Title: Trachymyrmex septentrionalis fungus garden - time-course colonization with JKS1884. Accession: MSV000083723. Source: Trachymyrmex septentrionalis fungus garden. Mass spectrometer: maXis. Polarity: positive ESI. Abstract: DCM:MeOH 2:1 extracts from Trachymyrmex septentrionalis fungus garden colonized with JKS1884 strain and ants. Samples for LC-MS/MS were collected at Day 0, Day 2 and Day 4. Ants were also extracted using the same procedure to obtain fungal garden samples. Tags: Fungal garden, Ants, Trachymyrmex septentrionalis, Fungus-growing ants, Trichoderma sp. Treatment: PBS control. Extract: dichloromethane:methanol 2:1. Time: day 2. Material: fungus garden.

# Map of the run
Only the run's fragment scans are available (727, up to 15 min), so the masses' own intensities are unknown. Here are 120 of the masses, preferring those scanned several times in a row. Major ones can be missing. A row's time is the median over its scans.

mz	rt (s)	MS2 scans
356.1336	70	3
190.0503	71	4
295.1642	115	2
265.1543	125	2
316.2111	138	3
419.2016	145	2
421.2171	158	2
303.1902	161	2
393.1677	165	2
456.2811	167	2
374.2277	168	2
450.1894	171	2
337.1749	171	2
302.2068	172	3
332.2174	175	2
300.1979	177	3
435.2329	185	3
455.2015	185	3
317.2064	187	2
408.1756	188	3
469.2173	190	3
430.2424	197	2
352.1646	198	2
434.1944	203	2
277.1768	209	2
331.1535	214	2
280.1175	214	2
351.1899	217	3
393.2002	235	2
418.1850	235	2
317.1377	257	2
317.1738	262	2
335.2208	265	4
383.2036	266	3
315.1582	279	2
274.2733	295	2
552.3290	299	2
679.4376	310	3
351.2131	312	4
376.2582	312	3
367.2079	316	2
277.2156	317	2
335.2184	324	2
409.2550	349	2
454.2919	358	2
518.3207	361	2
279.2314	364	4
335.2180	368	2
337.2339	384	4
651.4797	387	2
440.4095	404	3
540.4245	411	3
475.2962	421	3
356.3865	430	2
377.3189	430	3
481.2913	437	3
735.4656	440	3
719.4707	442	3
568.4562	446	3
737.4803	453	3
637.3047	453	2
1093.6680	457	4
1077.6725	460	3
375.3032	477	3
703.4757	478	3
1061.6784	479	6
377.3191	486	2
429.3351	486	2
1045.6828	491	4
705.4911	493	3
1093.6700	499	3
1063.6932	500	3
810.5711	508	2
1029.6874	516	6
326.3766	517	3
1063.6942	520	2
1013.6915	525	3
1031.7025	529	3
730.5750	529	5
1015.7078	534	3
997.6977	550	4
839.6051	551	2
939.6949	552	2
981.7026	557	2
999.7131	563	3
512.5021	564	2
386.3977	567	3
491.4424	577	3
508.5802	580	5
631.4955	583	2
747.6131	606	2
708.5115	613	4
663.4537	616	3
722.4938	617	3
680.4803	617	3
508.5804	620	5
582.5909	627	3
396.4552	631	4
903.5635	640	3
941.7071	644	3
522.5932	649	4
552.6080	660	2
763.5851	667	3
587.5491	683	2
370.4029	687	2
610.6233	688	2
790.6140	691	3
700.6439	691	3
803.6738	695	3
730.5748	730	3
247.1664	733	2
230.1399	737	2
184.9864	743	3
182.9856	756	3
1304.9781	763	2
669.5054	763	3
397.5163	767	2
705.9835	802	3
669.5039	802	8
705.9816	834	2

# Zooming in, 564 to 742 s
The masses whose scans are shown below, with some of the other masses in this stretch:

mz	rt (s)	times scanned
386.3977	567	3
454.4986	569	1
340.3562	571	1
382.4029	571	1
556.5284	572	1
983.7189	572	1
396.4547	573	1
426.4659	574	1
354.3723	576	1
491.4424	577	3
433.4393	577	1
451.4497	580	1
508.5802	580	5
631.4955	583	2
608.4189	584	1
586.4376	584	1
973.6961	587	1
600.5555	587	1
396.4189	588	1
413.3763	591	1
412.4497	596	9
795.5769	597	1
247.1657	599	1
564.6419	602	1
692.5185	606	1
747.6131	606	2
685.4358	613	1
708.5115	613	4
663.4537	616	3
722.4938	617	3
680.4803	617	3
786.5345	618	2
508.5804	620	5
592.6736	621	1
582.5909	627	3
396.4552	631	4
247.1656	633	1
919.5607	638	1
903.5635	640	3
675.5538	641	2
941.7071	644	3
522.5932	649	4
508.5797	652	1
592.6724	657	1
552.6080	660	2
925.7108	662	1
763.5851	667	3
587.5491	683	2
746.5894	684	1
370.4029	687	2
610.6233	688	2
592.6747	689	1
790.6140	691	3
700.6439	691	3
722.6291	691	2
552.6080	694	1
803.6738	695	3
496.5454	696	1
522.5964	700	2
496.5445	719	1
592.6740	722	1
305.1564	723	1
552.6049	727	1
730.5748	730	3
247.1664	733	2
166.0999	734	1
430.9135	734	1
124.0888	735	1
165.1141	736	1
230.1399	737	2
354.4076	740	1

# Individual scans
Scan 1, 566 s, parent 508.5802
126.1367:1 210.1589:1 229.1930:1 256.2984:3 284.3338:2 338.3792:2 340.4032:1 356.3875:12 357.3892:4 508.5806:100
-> Composition C35H74N+; not identified further. This scan alone may not settle the call.

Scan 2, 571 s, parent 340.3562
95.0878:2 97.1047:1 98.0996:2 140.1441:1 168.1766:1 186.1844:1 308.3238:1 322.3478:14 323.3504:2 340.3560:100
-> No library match. Tentative formulas, best first: C22H46NO+ 0.95. Top candidate: [M+H]+ of C22H45NO. Assuming C22H46NO+: fragments: 322.3478 C22H44N+, 168.1766 C11H22N+, 140.1441 C9H18N+. Neutral losses: H2O to 322.3478.

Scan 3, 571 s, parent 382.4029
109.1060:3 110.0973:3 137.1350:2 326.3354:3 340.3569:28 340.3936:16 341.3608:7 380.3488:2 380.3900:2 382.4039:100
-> Ion formula probably C25H52NO+.
Peak formulas, by exact mass: 110.0973: C7H12N+ | 340.3569: C22H46NO+ (loss of C3H6) | 340.3936: C23H50N+ (loss of C2H2O) | 382.4039: precursor

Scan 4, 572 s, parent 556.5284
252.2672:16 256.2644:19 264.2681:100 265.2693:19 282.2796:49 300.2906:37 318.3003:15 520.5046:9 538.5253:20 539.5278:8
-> Composition C34H70NO4+; not identified further. Class: Sphingolipids.
Peak formulas, by exact mass: 256.2644: C16H34NO+ | 282.2796: C18H36NO+ | 300.2906: C18H38NO2+ | 318.3003: C18H40NO3+ | 538.5253: C34H68NO3+ (loss of H2O)

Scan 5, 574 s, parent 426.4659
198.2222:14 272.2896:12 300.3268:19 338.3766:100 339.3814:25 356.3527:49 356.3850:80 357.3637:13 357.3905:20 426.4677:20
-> Ion formula probably C28H60NO+. This scan alone may not settle the call. Much of the strong signal is not assigned to this ion.

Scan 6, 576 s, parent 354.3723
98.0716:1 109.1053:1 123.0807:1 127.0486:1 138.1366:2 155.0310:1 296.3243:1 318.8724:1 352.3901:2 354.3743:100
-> Ion formula probably C23H48NO+. This scan alone may not settle the call.

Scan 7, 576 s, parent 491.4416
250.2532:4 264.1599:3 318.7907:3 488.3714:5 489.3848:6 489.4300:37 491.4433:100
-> Ion formula probably C30H60NaO3+. This scan alone may not settle the call.

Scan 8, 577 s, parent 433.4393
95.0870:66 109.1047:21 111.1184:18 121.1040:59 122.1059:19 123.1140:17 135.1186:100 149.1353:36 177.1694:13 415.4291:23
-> Ion formula probably C30H57O+.

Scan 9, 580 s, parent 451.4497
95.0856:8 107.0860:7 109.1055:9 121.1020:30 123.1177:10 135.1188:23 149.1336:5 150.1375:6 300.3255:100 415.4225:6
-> Ion formula probably C30H59O2+. This scan alone may not settle the call. Much of the strong signal is not assigned to this ion.

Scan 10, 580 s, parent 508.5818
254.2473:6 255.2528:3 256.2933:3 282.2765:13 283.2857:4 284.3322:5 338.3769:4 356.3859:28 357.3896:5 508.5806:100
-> Ion formula probably C35H74N+. This scan alone may not settle the call.

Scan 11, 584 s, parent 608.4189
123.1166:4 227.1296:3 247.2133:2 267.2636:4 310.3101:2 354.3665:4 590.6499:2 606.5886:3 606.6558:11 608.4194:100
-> Ion formula probably C36H60NNaO3P+. Another ion of the same compound would help confirm this.

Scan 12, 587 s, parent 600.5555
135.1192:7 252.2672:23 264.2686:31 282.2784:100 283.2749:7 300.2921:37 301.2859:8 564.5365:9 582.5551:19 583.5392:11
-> Ion formula probably C36H74NO5+. This scan alone may not settle the call.

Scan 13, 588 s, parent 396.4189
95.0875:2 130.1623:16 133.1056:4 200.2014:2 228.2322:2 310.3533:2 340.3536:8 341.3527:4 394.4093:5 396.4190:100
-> Ion formula probably C26H54NO+.

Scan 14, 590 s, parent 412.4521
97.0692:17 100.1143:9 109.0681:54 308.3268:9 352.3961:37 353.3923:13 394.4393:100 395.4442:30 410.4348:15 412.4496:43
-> Ion formula probably C27H58NO+.

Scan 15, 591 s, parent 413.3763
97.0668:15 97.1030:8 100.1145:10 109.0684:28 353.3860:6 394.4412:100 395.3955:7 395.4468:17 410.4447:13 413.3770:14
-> Ion formula probably C29H49O+. Much of the strong signal is not assigned to this ion.

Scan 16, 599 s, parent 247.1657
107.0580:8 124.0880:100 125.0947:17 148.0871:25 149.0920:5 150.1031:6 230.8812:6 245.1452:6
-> Ion formula probably C12H19N6+.
Peak formulas, by exact mass: 124.0880: C6H10N3+ | 148.0871: C8H10N3+ (loss of C4H9N3) | 150.1031: C8H12N3+ (loss of C4H7N3)

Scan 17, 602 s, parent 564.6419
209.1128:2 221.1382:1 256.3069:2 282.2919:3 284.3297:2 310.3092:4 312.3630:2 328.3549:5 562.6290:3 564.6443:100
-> Ion formula probably C39H82N+.

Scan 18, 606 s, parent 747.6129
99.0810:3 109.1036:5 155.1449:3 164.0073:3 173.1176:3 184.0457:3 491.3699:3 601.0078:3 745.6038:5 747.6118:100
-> Ion formula probably C44H84NaO7+. Another ion of the same compound would help confirm this.

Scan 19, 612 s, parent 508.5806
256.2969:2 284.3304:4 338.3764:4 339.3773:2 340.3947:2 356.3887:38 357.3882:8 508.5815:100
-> Ion formula probably C35H74N+. This scan alone may not settle the call.

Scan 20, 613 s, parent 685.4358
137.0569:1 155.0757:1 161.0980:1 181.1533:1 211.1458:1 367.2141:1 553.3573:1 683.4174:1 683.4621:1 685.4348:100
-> Composition C42H63NaO4P+; not identified further. Another ion of the same compound would help confirm this.

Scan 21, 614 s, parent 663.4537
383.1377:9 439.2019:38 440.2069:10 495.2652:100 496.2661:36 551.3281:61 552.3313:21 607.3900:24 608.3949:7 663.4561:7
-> [M+H]+ of Tris(2,4-di-tert-butylphenyl)phosphate (C42H63O4P); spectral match. CC(C)(C)c1ccc(OP(=O)(Oc2ccc(C(C)(C)C)cc2C(C)(C)C)Oc2ccc(C(C)(C)C)cc2C(C)(C)C)c(C(C)(C)C)c1. Class: Organic phosphoric acids and derivatives.
Peak formulas, by exact mass: 495.2652: C30H40O4P+ | 551.3281: C34H48O4P+ | 663.4561: precursor

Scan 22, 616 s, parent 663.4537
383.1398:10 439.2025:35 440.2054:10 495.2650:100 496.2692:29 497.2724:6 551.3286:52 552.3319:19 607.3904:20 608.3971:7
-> Putatively Tris(2,4-di-tert-butylphenyl)phosphate (C42H63O4P, [M+H]+): CC(C)(C)c1ccc(OP(=O)(Oc2ccc(C(C)(C)C)cc2C(C)(C)C)Oc2ccc(C(C)(C)C)cc2C(C)(C)C)c(C(C)(C)C)c1. (Organic phosphoric acids and derivatives).
Peak formulas, by exact mass: 439.2025: C26H32O4P+ | 495.2650: C30H40O4P+ | 551.3286: C34H48O4P+ | 607.3904: C38H56O4P+ (loss of C4H8)

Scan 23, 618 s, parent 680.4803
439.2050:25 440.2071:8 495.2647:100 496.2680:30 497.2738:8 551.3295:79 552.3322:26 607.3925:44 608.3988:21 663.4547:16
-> Elutes with scan 21, and together they fit one molecule, C42H63O4P, as [M+H]+ there and [M+NH4]+ here. That would make the ion C42H67NO4P+.
Peak formulas, by exact mass: 439.2050: C26H32O4P+ | 551.3295: C34H48O4P+ | 607.3925: C38H56O4P+ (loss of C4H11N) | 663.4547: C42H64O4P+ (loss of NH3)

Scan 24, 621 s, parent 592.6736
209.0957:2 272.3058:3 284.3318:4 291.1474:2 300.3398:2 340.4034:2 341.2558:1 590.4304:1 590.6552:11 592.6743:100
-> Composition C41H86N+; not identified further. This scan alone may not settle the call.

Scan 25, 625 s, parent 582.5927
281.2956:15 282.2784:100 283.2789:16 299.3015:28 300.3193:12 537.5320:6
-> Ion formula probably C36H76N3O2+. This scan alone may not settle the call.

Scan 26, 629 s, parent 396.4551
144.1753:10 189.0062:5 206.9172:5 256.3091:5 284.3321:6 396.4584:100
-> Composition C27H58N+; not identified further. Class: Organonitrogen compounds.
Peak formulas, by exact mass: 144.1753: C9H22N+ | 284.3321: C19H42N+ | 396.4584: precursor
Ranked candidates: 14% N-methyl-N-octyloctadecan-1-amine, CCCCCCCCCCCCCCCCCCN(C)CCCCCCCC as [M+H]+ | 5% trioctyl(propyl)azanium, CCCCCCCC[N+](CCC)(CCCCCCCC)CCCCCCCC as [M]+ | 81% not listed

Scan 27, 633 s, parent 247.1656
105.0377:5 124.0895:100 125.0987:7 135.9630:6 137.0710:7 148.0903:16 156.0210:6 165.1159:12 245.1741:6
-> Ion formula probably C12H19N6+. This scan alone may not settle the call. Much of the strong signal is not assigned to this ion.

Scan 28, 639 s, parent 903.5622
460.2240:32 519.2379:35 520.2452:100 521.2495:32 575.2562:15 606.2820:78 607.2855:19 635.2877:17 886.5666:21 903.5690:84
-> Ion formula probably C55H75N4O7+. This spectrum alone may not be enough to confirm it.
Peak formulas, by exact mass: 460.2240: C27H30N3O4+ | 519.2379: C31H35O7+ | 520.2452: C29H34N3O6+ | 635.2877: C37H39N4O6+ | 886.5666: C55H74N4O6+• | 903.5690: precursor

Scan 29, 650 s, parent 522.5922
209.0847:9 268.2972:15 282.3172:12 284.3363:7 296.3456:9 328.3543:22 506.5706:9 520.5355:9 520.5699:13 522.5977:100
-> Ion formula probably C36H76N+. This scan alone may not settle the call.

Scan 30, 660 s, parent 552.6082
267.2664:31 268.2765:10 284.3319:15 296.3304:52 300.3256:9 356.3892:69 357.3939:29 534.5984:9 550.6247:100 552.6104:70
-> Ion formula probably C37H78NO+.

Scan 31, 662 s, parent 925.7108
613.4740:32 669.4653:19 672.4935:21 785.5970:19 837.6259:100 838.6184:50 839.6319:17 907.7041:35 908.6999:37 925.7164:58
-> Ion formula probably C55H98NaO9+.
Peak formulas, by exact mass: 613.4740: C35H65O8+ | 672.4935: C39H69NaO7+• | 837.6259: C50H86NaO8+ (loss of C5H12O) | 907.7041: C55H96NaO8+ (loss of H2O) | 925.7164: precursor

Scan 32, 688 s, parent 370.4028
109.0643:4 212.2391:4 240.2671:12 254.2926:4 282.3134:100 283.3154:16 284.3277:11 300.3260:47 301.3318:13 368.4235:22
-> Ion formula probably C24H52NO+. This scan alone may not settle the call.

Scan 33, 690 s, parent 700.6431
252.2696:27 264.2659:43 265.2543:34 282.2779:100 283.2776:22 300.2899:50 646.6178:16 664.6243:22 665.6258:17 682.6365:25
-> Ion C42H86NO6+, likely [M+H]+ of C42H85NO6; structure open.

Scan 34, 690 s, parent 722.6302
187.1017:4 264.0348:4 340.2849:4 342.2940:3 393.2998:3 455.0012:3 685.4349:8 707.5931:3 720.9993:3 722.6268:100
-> Elutes with scan 33, and the two masses fit one molecule, C42H85NO6, as [M+H]+ there and [M+Na]+ here. So this ion is probably C42H85NNaO6+.

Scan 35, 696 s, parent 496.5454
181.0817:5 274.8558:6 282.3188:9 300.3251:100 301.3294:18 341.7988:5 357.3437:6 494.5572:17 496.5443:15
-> Ion formula probably C33H70NO+. This scan alone may not settle the call.

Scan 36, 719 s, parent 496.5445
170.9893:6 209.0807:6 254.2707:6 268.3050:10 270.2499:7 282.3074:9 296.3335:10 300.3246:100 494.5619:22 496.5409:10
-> Composition C33H70NO+; not identified further. This scan alone may not settle the call.

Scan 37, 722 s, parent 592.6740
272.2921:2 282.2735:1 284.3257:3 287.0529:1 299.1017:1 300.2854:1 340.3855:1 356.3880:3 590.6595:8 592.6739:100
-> Ion formula probably C41H86N+.

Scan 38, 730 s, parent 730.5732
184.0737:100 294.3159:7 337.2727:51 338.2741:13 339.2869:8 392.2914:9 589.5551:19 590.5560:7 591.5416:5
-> Composition C41H81NO7P+; not identified further. Class: Glycerophospholipids.
Peak formulas, by exact mass: 184.0737: C5H15NO4P+ | 294.3159: C20H40N+ | 589.5551: C39H73O3+ | 591.5416: C38H71O4+

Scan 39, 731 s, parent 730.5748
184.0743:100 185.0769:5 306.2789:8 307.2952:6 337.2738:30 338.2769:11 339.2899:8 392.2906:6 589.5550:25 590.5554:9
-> Composition C41H81NO7P+; not identified further. Class: Glycerophospholipids.
Peak formulas, by exact mass: 184.0743: C5H15NO4P+ | 306.2789: C20H36NO+ | 337.2738: C21H37O3+ | 339.2899: C21H39O3+ | 589.5550: C39H73O3+

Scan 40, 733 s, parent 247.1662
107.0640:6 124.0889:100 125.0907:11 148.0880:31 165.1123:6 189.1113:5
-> Composition C12H19N6+; not identified further. Another ion of the same compound would help confirm this. Much of the strong signal is not assigned to this ion.

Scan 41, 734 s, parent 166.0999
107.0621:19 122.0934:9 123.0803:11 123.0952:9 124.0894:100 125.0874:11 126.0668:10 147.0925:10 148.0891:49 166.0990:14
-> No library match. No confident formula. Neutral losses: C2H2O to 124.0894.

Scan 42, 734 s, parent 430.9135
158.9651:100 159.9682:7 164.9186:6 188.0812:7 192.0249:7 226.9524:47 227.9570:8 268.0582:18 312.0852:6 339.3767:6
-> Likely salt cluster ion.

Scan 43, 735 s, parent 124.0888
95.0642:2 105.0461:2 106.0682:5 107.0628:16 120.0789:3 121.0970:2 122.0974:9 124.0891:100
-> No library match. No confident formula. Neutral losses: NH3 to 107.0628.

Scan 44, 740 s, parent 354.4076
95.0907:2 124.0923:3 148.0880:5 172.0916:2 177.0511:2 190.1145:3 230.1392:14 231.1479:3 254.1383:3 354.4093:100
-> Ion formula probably C24H52N+. This scan alone may not settle the call.

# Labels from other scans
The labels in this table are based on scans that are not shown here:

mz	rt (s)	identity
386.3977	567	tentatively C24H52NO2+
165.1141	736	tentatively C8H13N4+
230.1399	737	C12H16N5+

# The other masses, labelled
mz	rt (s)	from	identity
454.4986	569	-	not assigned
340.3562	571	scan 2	not assigned
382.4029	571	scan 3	tentatively C25H52NO+
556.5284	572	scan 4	C34H70NO4+
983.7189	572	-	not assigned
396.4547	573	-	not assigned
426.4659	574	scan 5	tentatively C28H60NO+ (the spectrum may be mixed)
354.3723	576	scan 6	tentatively C23H48NO+
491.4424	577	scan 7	tentatively C30H60NaO3+
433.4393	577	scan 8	tentatively C30H57O+
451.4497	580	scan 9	tentatively C30H59O2+ (the spectrum may be mixed)
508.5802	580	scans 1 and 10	probably C35H74N+
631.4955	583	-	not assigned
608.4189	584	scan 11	tentatively C36H60NNaO3P+
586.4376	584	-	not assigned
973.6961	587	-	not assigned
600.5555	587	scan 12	tentatively C36H74NO5+
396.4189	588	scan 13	tentatively C26H54NO+
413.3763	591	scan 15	tentatively C29H49O+ (the spectrum may be mixed)
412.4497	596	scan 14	tentatively C27H58NO+
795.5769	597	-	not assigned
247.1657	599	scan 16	tentatively C12H19N6+
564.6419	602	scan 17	tentatively C39H82N+
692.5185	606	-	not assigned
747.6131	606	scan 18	tentatively C44H84NaO7+
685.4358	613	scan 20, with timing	probably [M+Na]+ of the molecule that gives 663.4537 (putatively Tris(2,4-di-tert-butylphenyl)phosphate), usually a lab contaminant
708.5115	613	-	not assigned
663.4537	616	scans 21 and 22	putatively Tris(2,4-di-tert-butylphenyl)phosphate, C42H63O4P [M+H]+, usually a lab contaminant
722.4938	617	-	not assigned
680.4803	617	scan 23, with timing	probably [M+NH4]+ of the molecule that gives 663.4537 (putatively Tris(2,4-di-tert-butylphenyl)phosphate), usually a lab contaminant
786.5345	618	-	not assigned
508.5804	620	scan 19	tentatively C35H74N+
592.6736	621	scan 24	probably C41H86N+
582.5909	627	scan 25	tentatively C36H76N3O2+
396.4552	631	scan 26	C27H58N+
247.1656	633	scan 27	tentatively C12H19N6+ (the spectrum may be mixed)
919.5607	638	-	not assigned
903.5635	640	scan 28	tentatively C55H75N4O7+
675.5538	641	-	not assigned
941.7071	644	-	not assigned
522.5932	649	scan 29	tentatively C36H76N+
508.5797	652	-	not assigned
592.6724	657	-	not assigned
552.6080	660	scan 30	tentatively C37H78NO+
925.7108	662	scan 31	tentatively C55H98NaO9+
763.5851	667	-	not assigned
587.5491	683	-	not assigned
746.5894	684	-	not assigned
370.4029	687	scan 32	tentatively C24H52NO+
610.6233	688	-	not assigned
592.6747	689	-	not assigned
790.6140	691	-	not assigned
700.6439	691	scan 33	probably C42H85NO6 [M+H]+
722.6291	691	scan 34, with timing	probably [M+Na]+ of the molecule that gives 700.6439 (C42H85NO6)
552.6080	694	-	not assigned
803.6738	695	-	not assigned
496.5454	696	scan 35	tentatively C33H70NO+
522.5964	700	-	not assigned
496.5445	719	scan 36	probably C33H70NO+
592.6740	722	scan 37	tentatively C41H86N+
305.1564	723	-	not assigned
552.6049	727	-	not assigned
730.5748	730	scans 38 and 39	C41H81NO7P+
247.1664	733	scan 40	probably C12H19N6+ (the spectrum may be mixed)
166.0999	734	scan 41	not assigned
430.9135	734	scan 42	probably a salt cluster ion
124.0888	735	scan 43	not assigned
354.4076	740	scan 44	tentatively C24H52N+

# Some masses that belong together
- At 616 s, 3 masses probably come from one molecule, putatively Tris(2,4-di-tert-butylphenyl)phosphate (C42H63O4P), usually a lab contaminant: 663.4537 [M+H]+, 685.4358 [M+Na]+ and 680.4803 [M+NH4]+.
- At 691 s, 2 masses probably come from one molecule, C42H85NO6: 700.6439 [M+H]+ and 722.6291 [M+Na]+.